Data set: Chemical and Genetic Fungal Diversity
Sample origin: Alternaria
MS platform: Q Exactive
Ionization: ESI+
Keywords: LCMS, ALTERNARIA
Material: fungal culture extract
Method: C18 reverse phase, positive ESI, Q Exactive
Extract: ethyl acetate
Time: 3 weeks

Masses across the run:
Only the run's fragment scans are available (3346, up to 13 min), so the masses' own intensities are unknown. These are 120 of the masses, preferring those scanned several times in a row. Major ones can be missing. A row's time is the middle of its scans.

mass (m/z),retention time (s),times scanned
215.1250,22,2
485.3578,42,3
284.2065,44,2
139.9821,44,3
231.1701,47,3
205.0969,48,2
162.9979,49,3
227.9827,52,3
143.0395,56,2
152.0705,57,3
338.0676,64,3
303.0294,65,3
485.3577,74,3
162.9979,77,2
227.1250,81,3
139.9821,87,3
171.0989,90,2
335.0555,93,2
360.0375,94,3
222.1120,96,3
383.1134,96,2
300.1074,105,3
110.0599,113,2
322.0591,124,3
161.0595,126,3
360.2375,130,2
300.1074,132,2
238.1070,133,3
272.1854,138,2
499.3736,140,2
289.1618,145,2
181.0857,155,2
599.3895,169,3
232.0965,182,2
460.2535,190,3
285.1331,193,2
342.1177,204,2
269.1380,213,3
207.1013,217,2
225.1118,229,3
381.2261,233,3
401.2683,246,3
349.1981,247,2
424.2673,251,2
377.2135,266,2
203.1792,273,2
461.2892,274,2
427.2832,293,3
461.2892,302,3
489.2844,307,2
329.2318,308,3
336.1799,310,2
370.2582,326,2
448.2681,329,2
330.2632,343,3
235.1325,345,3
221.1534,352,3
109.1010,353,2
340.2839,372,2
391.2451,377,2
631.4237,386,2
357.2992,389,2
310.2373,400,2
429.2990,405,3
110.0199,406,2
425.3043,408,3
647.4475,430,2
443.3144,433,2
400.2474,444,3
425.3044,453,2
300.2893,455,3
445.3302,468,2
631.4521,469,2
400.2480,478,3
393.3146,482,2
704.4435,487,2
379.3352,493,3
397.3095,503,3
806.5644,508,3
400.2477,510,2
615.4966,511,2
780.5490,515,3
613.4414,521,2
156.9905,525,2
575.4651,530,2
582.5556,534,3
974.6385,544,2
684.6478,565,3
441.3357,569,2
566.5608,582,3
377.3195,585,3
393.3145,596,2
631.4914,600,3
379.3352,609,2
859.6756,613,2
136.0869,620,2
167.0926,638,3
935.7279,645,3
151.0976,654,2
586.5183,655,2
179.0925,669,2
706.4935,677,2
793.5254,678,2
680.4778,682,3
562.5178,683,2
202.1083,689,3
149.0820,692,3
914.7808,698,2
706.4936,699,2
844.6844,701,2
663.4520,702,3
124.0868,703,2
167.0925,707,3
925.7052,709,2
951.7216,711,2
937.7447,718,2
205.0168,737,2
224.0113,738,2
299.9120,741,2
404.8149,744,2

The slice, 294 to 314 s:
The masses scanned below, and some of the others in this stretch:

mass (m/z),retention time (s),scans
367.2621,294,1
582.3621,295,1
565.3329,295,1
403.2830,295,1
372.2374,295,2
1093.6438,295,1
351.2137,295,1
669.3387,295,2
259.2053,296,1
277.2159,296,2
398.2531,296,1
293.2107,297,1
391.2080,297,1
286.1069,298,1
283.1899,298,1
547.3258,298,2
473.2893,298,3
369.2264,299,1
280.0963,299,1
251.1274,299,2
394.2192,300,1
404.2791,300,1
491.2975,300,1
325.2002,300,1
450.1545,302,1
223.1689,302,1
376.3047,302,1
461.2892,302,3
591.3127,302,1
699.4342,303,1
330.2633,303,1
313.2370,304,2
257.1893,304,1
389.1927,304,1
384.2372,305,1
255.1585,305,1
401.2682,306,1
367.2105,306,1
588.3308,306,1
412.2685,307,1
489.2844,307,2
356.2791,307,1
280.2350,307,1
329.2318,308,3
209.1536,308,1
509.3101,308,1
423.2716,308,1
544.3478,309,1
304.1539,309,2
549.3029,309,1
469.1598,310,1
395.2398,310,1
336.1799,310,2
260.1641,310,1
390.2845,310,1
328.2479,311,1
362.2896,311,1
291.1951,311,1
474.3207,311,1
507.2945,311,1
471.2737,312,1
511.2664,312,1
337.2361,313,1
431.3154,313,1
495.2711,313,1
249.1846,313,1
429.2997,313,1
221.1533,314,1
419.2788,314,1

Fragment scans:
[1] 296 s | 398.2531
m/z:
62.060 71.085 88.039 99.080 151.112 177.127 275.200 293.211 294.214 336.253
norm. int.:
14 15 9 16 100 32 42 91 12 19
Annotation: Ion C21H36NO6+, likely [M+H]+ of C21H35NO6; structure open. (p = 0.78).
Peak assignments:
- 62.060: C2H8NO+
- 71.085: C5H11+
- 88.039: C3H6NO2+
- 99.080: C6H11O+
- 151.112: C10H15O+
- 177.127: C12H17O+
- 275.200: C18H27O2+
- 293.211: C18H29O3+
- 336.253: C20H34NO3+ (CH2O3 lost)

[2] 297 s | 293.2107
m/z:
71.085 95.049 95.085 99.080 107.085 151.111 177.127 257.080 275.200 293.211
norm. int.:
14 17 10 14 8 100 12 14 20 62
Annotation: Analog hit: FA 18:3;O | [M+H]+ | delta -2.0157 | -H2. That gives C18H28O3 ([M+H]+). Treat the relationship as a lead only.
Peak assignments:
- 71.085: C5H11+
- 95.049: C6H7O+
- 95.085: C7H11+
- 99.080: C6H11O+
- 107.085: C8H11+
- 151.111: C10H15O+
- 177.127: C12H17O+
- 275.200: C18H27O2+ (H2O lost)
- 293.211: C18H29O3+ precursor

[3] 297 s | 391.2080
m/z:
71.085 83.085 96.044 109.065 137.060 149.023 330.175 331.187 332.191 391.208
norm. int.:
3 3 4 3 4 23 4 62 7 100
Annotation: Ion C20H32NaO6+, likely [M+Na]+ of C20H32O6; structure open. (p = 0.97).
Peak assignments:
- 71.085: C5H11+
- 83.085: C6H11+
- 109.065: C7H9O+
- 137.060: C8H9O2+
- 149.023: C8H5O3+
- 331.187: C18H28NaO4+ (C2H4O2 lost)
- 391.208: C20H32NaO6+ precursor

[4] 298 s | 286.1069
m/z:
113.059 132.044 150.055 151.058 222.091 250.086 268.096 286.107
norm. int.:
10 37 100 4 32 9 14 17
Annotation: Ion C16H16NO4+, likely [M+H]+ of C16H15NO4; structure open. (p = 1.00). Class: Benzene and substituted derivatives.
Candidates for C16H15NO4 [M+H]+, with the chance of each:
- O=C(O)c1ccccc1NCC(C(=O)O)c1ccccc1 (in silico) 0.19
- other 0.81
Peak assignments:
- 113.059: C6H9O2+
- 132.044: C8H6NO+
- 150.055: C8H8NO2+
- 222.091: C15H12NO+ (CH2O2 + H2O lost)
- 250.086: C16H12NO2+ (2 H2O lost)
- 268.096: C16H14NO3+ (H2O lost)
- 286.107: C16H16NO4+ precursor

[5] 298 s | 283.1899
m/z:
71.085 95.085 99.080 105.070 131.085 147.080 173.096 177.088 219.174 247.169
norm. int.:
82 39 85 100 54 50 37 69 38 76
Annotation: The ion is C16H27O4+. (p = 1.00).
Peak assignments:
- 71.085: C5H11+
- 95.085: C7H11+
- 99.080: C6H11O+
- 105.070: C8H9+
- 131.085: C10H11+
- 147.080: C10H11O+
- 219.174: C15H23O+ (CH2O2 + H2O lost)
- 247.169: C16H23O2+ (2 H2O lost)

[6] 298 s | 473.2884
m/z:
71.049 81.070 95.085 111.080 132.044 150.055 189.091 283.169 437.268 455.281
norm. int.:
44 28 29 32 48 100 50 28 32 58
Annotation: Neutral losses: 2 H2O to 437.268. Low-mass fragments fit 111.080 C7H11O+, 95.085 C7H11+, 81.070 C6H9+, 71.049 C4H7O+.

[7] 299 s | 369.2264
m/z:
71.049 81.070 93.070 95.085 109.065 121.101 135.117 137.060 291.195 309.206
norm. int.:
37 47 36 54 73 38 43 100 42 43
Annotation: Comes out with scan 3, and together they fit one molecule, C20H32O6, as [M+Na]+ there and [M+H]+ here. So this ion is probably C20H33O6+.
Peak assignments:
- 71.049: C4H7O+
- 81.070: C6H9+
- 93.070: C7H9+
- 95.085: C7H11+
- 109.065: C7H9O+
- 135.117: C10H15+
- 137.060: C8H9O2+
- 291.195: C18H27O3+ (C2H6O3 lost)
- 309.206: C18H29O4+ (C2H4O2 lost)

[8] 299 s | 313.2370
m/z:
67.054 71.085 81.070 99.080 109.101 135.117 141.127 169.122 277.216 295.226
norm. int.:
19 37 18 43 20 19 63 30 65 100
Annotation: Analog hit: FA 18:2;O | [M+H]+ | delta +15.9949 | +O. That gives C18H32O4 ([M+H]+). The scaffold is a hypothesis.
Peak assignments:
- 67.054: C5H7+
- 71.085: C5H11+
- 81.070: C6H9+
- 99.080: C6H11O+
- 109.101: C8H13+
- 135.117: C10H15+
- 169.122: C10H17O2+
- 277.216: C18H29O2+ (2 H2O lost)
- 295.226: C18H31O3+ (H2O lost)

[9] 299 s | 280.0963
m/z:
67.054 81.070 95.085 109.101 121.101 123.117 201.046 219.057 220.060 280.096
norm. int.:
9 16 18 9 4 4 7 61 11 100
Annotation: Best ion formula, uncertain: C18H16OP+. What was isolated is the M+1 isotope of that ion.

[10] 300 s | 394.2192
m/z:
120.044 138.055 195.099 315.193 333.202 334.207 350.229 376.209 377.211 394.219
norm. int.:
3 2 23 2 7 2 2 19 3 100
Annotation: Ion C19H33NNaO6+, likely [M+Na]+ of C19H33NO6; structure open. (p = 0.92).
Peak assignments:
- 120.044: C7H6NO+
- 138.055: C7H8NO2+
- 195.099: C9H16NaO3+
- 315.193: C18H28NaO3+ (CH5NO3 lost)
- 333.202: C18H30NaO4+ (CH3NO2 lost)
- 350.229: C18H33NNaO4+ (CO2 lost)
- 376.209: C19H31NNaO5+ (H2O lost)
- 394.219: C19H33NNaO6+ precursor

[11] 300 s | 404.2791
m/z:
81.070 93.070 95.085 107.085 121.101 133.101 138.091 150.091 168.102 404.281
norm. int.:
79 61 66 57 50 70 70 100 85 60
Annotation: The ion is C24H38NO4+. (p = 1.00).
Peak assignments:
- 81.070: C6H9+
- 93.070: C7H9+
- 95.085: C7H11+
- 107.085: C8H11+
- 133.101: C10H13+
- 138.091: C8H12NO+
- 150.091: C9H12NO+
- 168.102: C9H14NO2+
- 404.281: C24H38NO4+ precursor

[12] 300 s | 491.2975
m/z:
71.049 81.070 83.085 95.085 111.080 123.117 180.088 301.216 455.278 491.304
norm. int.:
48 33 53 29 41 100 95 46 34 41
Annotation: Best ion formula, uncertain: C28H43O7+. Another ion of the same compound would help confirm this. (p = 0.80).
Peak assignments:
- 71.049: C4H7O+
- 81.070: C6H9+
- 83.085: C6H11+
- 95.085: C7H11+
- 111.080: C7H11O+
- 123.117: C9H15+
- 301.216: C20H29O2+
- 455.278: C28H39O5+ (2 H2O lost)
- 491.304: C28H43O7+ precursor

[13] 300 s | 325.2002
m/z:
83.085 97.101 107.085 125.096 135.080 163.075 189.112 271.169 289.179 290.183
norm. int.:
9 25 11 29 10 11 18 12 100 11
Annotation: Ion C18H29O5+, likely [M+H]+ of C18H28O5; structure open. (p = 0.84).
Peak assignments:
- 83.085: C6H11+
- 97.101: C7H13+
- 107.085: C8H11+
- 125.096: C8H13O+
- 135.080: C9H11O+
- 163.075: C10H11O2+
- 189.112: C9H17O4+
- 271.169: C18H23O2+ (3 H2O lost)
- 289.179: C18H25O3+ (2 H2O lost)

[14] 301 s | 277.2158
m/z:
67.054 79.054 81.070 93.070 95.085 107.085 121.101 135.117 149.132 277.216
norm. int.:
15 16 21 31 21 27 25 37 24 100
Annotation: The ion is C18H29O2+. (p = 1.00).
Peak assignments:
- 67.054: C5H7+
- 79.054: C6H7+
- 81.070: C6H9+
- 93.070: C7H9+
- 95.085: C7H11+
- 107.085: C8H11+
- 135.117: C10H15+
- 149.132: C11H17+
- 277.216: C18H29O2+ precursor

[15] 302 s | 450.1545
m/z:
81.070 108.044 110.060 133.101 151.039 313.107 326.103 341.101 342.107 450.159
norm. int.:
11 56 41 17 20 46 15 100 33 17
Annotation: Low-mass fragments fit 133.101 C10H13+, 110.060 C6H8NO+, 108.044 C6H6NO+, 81.070 C6H9+.

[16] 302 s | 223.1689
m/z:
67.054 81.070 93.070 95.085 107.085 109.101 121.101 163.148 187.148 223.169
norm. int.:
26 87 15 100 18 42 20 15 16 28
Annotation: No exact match. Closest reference: FA 18:3 ([M+H]+ 279.2319), shifted by -56.0626 (-C4H8). Ion C14H23O2+, neutral C14H22O2. Most simply C4H8 fewer (shorter chain), position undetermined. The link is tentative.
Peak assignments:
- 67.054: C5H7+
- 81.070: C6H9+
- 93.070: C7H9+
- 95.085: C7H11+
- 107.085: C8H11+
- 109.101: C8H13+
- 163.148: C12H19+ (C2H4O2 lost)
- 187.148: C14H19+ (2 H2O lost)
- 223.169: C14H23O2+ precursor

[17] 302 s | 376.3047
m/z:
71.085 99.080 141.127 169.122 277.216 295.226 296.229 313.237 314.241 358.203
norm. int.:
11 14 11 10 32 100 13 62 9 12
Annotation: Ion C20H42NO5+, likely [M+NH4]+ of C20H38O5; structure open. (p = 0.95). Class: Fatty Acyls.
Peak assignments:
- 71.085: C5H11+
- 99.080: C6H11O+
- 141.127: C9H17O+
- 169.122: C10H17O2+
- 277.216: C18H29O2+
- 295.226: C18H31O3+
- 313.237: C18H33O4+

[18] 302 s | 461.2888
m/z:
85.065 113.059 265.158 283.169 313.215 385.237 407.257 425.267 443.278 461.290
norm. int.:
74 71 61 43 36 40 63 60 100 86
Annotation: The ion is C27H41O6+. (p = 1.00).
Peak assignments:
- 85.065: C5H9O+
- 113.059: C6H9O2+
- 283.169: C19H23O2+
- 313.215: C21H29O2+
- 385.237: C24H33O4+ (C3H8O2 lost)
- 407.257: C27H35O3+ (3 H2O lost)
- 425.267: C27H37O4+ (2 H2O lost)
- 443.278: C27H39O5+ (H2O lost)
- 461.290: C27H41O6+ precursor

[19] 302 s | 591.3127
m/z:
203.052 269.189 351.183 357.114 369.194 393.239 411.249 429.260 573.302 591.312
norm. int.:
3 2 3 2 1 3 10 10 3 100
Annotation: Ion C30H48NaO10+, likely [M+Na]+ of C30H48O10; structure open. (p = 0.87).
Peak assignments:
- 203.052: C6H12NaO6+
- 269.189: C19H25O+
- 357.114: C14H22NaO9+
- 393.239: C24H34NaO3+
- 411.249: C24H36NaO4+
- 429.260: C24H38NaO5+
- 573.302: C30H46NaO9+ (H2O lost)
- 591.312: C30H48NaO10+ precursor

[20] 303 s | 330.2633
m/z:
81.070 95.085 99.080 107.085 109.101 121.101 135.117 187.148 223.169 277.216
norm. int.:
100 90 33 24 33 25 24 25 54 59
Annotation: Ion C18H36NO4+, likely [M+NH4]+ of C18H32O4; structure open. (p = 0.90).
Peak assignments:
- 81.070: C6H9+
- 95.085: C7H11+
- 99.080: C6H11O+
- 107.085: C8H11+
- 109.101: C8H13+
- 135.117: C10H15+
- 277.216: C18H29O2+ (2 H2O + NH3 lost)

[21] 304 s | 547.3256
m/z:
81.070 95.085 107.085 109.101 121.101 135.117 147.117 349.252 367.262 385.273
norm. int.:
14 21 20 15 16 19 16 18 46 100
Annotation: Ion C31H47O8+, likely [M+H]+ of C31H46O8; structure open. (p = 0.85).
Peak assignments:
- 81.070: C6H9+
- 95.085: C7H11+
- 107.085: C8H11+
- 109.101: C8H13+
- 135.117: C10H15+
- 147.117: C11H15+
- 349.252: C25H33O+
- 367.262: C25H35O2+
- 385.273: C25H37O3+

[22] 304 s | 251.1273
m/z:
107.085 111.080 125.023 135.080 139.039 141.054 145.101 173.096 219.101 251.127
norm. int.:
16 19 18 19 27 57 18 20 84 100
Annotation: Ion C14H19O4+, likely [M+H]+ of C14H18O4; structure open. (p = 0.82). Class: Pyrans.
Candidates, with the chance of each:
- CC=C(C)C1OC1(C)c1cc(OC)c(C)c(=O)o1 as [M+H]+ (in silico) 0.09
- COc1cc(C(C)(O)C=C(C)C(C)O)oc(=O)c1C as [M+H-H2O]+ 0.03
- other 0.88
Peak assignments:
- 107.085: C8H11+
- 111.080: C7H11O+
- 125.023: C6H5O3+
- 135.080: C9H11O+
- 139.039: C7H7O3+
- 141.054: C7H9O3+
- 145.101: C11H13+
- 173.096: C12H13O+ (C2H6O3 lost)
- 219.101: C13H15O3+ (CH4O lost)
- 251.127: C14H19O4+ precursor

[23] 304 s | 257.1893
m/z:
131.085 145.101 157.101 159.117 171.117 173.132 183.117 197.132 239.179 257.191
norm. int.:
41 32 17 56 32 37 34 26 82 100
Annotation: The ion is C18H25O+. (p = 1.00).
Peak assignments:
- 131.085: C10H11+
- 145.101: C11H13+
- 157.101: C12H13+
- 159.117: C12H15+ (C6H10O lost)
- 171.117: C13H15+ (C5H10O lost)
- 173.132: C13H17+ (C5H8O lost)
- 183.117: C14H15+ (C4H10O lost)
- 197.132: C15H17+ (C3H8O lost)
- 239.179: C18H23+ (H2O lost)
- 257.191: C18H25O+ precursor

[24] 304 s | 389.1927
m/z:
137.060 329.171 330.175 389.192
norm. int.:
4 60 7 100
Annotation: Ion C20H30NaO6+, likely [M+Na]+ of C20H30O6; structure open. (p = 0.99).
Candidates for C20H30O6 [M+Na]+, with the chance of each:
- CC=CC(CC1C(=O)C=CC1(O)CCCCCCCC(=O)O)OC(C)=O 0.19
- CCC1=C(COC(C)=O)C(=O)C(C)(C=C(C)C(OC(C)=O)C(C)CC)O1 0.10
- other 0.71
Peak assignments:
- 137.060: C8H9O2+
- 329.171: C18H26NaO4+ (C2H4O2 lost)
- 389.192: C20H30NaO6+ precursor

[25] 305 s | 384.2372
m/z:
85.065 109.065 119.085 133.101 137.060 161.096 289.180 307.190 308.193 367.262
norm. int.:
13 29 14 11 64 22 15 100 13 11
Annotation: Appears at about the same time as scan 24, and the two masses fit one molecule, C20H30O6, as [M+Na]+ there and [M+NH4]+ here. So this ion is probably C20H34NO6+.
Peak assignments:
- 85.065: C5H9O+
- 109.065: C7H9O+
- 119.085: C9H11+
- 133.101: C10H13+
- 137.060: C8H9O2+
- 161.096: C11H13O+
- 289.180: C18H25O3+
- 307.190: C18H27O4+ (C2H7NO2 lost)

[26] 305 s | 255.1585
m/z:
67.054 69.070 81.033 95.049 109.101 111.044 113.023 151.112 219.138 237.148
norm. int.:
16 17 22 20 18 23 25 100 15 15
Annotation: The ion is C14H23O4+. (p = 0.99).
Peak assignments:
- 67.054: C5H7+
- 69.070: C5H9+
- 81.033: C5H5O+
- 95.049: C6H7O+
- 109.101: C8H13+
- 111.044: C6H7O2+
- 113.023: C5H5O3+
- 151.112: C10H15O+
- 219.138: C14H19O2+ (2 H2O lost)
- 237.148: C14H21O3+ (H2O lost)

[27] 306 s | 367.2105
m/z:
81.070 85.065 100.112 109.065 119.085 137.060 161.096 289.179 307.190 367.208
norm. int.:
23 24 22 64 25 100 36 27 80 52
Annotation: Elutes with scan 24, and together they fit one molecule, C20H30O6, as [M+Na]+ there and [M+H]+ here. From this scan alone: Neutral losses: C2H4O2 to 307.190. Low-mass fragments fit 137.060 C8H9O2+, 119.085 C9H11+, 109.065 C7H9O+, 100.112 C6H14N+, 85.065 C5H9O+, 81.070 C6H9+.

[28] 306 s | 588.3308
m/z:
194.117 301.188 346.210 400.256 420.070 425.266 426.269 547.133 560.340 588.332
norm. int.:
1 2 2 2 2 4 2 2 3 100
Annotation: Unassigned.

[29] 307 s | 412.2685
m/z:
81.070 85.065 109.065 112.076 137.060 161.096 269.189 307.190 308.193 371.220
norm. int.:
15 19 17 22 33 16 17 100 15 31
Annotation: The ion is C22H38NO6+. This scan alone may not settle the call. (p = 0.93).
Peak assignments:
- 81.070: C6H9+
- 85.065: C5H9O+
- 109.065: C7H9O+
- 137.060: C8H9O2+
- 161.096: C11H13O+
- 269.189: C19H25O+
- 307.190: C18H27O4+

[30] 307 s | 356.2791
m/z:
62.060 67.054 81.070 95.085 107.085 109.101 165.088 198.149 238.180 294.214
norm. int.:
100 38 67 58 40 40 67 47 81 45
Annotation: Ion C20H38NO4+, likely [M+H]+ of C20H37NO4; structure open. (p = 0.92).
Peak assignments:
- 62.060: C2H8NO+
- 67.054: C5H7+
- 81.070: C6H9+
- 95.085: C7H11+
- 107.085: C8H11+
- 109.101: C8H13+
- 198.149: C11H20NO2+
- 238.180: C14H24NO2+

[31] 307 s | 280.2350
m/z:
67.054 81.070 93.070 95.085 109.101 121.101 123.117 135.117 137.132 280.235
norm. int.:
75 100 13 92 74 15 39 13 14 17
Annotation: The ion is C18H31O2+. (p = 0.93) Class: Fatty Acyls. What was isolated is the M+1 isotope of that ion.

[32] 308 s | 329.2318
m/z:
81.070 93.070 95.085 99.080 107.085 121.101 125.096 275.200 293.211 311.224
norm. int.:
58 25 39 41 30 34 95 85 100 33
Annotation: Neutral losses: 2 H2O to 293.211, 3 H2O to 275.200. Low-mass fragments fit 125.096 C8H13O+, 107.085 C8H11+, 99.080 C6H11O+, 95.085 C7H11+, 93.070 C7H9+, 81.070 C6H9+.

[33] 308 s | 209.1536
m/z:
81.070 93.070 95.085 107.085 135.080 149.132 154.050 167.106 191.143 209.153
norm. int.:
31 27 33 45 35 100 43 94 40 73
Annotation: The ion is C13H21O2+. (p = 1.00).
Peak assignments:
- 81.070: C6H9+
- 93.070: C7H9+
- 95.085: C7H11+
- 107.085: C8H11+
- 135.080: C9H11O+ (C4H10O lost)
- 149.132: C11H17+ (C2H4O2 lost)
- 167.106: C10H15O2+ (C3H6 lost)
- 191.143: C13H19O+ (H2O lost)
- 209.153: C13H21O2+ precursor

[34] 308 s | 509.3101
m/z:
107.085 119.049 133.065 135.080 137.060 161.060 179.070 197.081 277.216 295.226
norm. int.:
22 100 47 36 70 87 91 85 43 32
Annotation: Best ion formula, uncertain: C28H45O8+. (p = 0.64).
Peak assignments:
- 107.085: C8H11+
- 119.049: C8H7O+
- 133.065: C9H9O+
- 135.080: C9H11O+
- 137.060: C8H9O2+
- 161.060: C10H9O2+
- 179.070: C10H11O3+
- 197.081: C10H13O4+
- 277.216: C18H29O2+
- 295.226: C18H31O3+

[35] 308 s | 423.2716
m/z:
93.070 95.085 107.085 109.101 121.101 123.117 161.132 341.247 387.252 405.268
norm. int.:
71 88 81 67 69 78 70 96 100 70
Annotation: Best ion formula, uncertain: C22H40NaO6+. Another ion of the same compound would help confirm this. (p = 0.61).
Peak assignments:
- 93.070: C7H9+
- 95.085: C7H11+
- 107.085: C8H11+
- 109.101: C8H13+
- 123.117: C9H15+
- 161.132: C12H17+

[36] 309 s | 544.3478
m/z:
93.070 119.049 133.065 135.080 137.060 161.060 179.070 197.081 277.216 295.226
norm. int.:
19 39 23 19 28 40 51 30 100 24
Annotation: Low-mass fragments fit 137.060 C8H9O2+, 135.080 C9H11O+, 93.070 C7H9+.

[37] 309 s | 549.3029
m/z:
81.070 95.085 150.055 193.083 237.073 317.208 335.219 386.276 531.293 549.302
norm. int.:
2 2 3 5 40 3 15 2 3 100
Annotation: Best ion formula, uncertain: C28H46NaO9+. (p = 0.59).
Candidates for C28H46O9 [M+Na]+, with the chance of each:
- Butyrolactol A, CC(CC=CC=CCCC=CC=CCCC(C)(C)C)C(O)C(O)C(O)C(O)C(O)C1OC(=O)C(O)C1O 0.31
- other 0.69
Peak assignments:
- 81.070: C6H9+
- 95.085: C7H11+
- 193.083: C9H14NaO3+
- 237.073: C10H14NaO5+
- 317.208: C18H30NaO3+
- 335.219: C18H32NaO4+
- 531.293: C28H44NaO8+ (H2O lost)
- 549.302: C28H46NaO9+ precursor

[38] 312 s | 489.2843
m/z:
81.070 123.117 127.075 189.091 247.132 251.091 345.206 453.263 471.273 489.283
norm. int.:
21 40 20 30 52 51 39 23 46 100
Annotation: Best ion formula, uncertain: C28H41O7+. (p = 0.55).
Peak assignments:
- 81.070: C6H9+
- 123.117: C9H15+
- 127.075: C7H11O2+
- 189.091: C12H13O2+
- 247.132: C15H19O3+
- 251.091: C13H15O5+
- 345.206: C21H29O4+
- 453.263: C28H37O5+ (2 H2O lost)
- 471.273: C28H39O6+ (H2O lost)
- 489.283: C28H41O7+ precursor

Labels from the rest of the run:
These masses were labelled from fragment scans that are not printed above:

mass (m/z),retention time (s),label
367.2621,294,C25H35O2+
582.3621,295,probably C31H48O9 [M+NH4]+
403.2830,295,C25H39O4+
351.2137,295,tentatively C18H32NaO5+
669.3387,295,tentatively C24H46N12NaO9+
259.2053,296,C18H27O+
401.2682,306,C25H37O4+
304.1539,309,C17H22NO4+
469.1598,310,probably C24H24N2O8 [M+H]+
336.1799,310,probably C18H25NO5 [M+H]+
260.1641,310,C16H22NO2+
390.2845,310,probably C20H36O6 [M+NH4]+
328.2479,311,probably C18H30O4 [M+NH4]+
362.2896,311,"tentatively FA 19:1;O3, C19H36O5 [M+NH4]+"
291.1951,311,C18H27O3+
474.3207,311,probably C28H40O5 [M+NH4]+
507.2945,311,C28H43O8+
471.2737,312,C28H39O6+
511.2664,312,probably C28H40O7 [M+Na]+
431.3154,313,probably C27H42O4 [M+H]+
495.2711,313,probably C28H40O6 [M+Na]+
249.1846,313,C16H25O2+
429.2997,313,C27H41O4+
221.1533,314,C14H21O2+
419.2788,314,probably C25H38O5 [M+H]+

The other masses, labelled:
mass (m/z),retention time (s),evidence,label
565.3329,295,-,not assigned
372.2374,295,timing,probably [M+H]+ of the molecule that gives 394.2192 (C19H33NO6)
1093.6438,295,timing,probably [2M+H]+ of the molecule that gives 547.3258 (C31H46O8)
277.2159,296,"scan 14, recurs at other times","C18H29O2+ (perhaps background, or a peak's tail)"
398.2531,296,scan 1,probably C21H35NO6 [M+H]+
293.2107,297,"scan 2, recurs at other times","probably C18H28O3 [M+H]+ (perhaps background, or a peak's tail)"
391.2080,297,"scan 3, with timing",probably [M+Na]+ of the molecule that gives 369.2264 (C20H32O6)
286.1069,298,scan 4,probably C16H15NO4 [M+H]+
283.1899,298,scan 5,C16H27O4+
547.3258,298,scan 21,probably C31H46O8 [M+H]+
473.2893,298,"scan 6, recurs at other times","not assigned (perhaps background, or a peak's tail)"
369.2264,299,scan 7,probably C20H32O6 [M+H]+
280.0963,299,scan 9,perhaps an isotope peak of C18H16OP+
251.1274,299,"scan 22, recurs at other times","probably C14H18O4 [M+H]+ (perhaps background, or a peak's tail)"
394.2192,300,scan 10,probably C19H33NO6 [M+Na]+
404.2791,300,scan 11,C24H38NO4+
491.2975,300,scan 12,tentatively C28H43O7+
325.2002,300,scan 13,probably C18H28O5 [M+H]+
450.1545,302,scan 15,not assigned
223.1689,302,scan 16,probably C14H22O2 [M+H]+
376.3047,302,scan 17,probably C20H38O5 [M+NH4]+
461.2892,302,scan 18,C27H41O6+
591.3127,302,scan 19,probably C30H48O10 [M+Na]+
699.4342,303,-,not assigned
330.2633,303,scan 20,probably C18H32O4 [M+NH4]+
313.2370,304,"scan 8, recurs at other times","probably C18H32O4 [M+H]+ (perhaps background, or a peak's tail)"
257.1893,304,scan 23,C18H25O+
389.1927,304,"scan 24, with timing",probably [M+Na]+ of the molecule that gives 384.2372 (C20H30O6)
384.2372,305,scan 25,probably C20H30O6 [M+NH4]+
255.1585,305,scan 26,C14H23O4+
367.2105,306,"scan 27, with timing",probably [M+H]+ of the molecule that gives 384.2372 (C20H30O6)
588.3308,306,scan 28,not assigned
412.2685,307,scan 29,probably C22H38NO6+
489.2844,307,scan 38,tentatively C28H41O7+
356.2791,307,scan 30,probably C20H37NO4 [M+H]+
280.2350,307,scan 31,perhaps an isotope peak of C18H31O2+
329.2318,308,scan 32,not assigned
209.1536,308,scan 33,C13H21O2+
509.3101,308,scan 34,tentatively C28H45O8+
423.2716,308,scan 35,tentatively C22H40NaO6+
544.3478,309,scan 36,not assigned
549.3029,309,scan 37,tentatively C28H46NaO9+
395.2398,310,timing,probably [M+Na]+ of the molecule that gives 390.2845 (C20H36O6)
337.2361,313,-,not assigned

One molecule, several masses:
- At 298 s, 2 masses probably come from one molecule, C31H46O8: 547.3258 [M+H]+ and 1093.6438 [2M+H]+.
- At 299 s, 2 masses probably come from one molecule, C20H32O6: 369.2264 [M+H]+ and 391.2080 [M+Na]+.
- At 300 s, 2 masses probably come from one molecule, C19H33NO6: 394.2192 [M+Na]+ and 372.2374 [M+H]+.
- At 305 s, 3 masses probably come from one molecule, C20H30O6: 384.2372 [M+NH4]+, 367.2105 [M+H]+ and 389.1927 [M+Na]+.
- At 310 s, 2 masses probably come from one molecule, C20H36O6: 390.2845 [M+NH4]+ and 395.2398 [M+Na]+.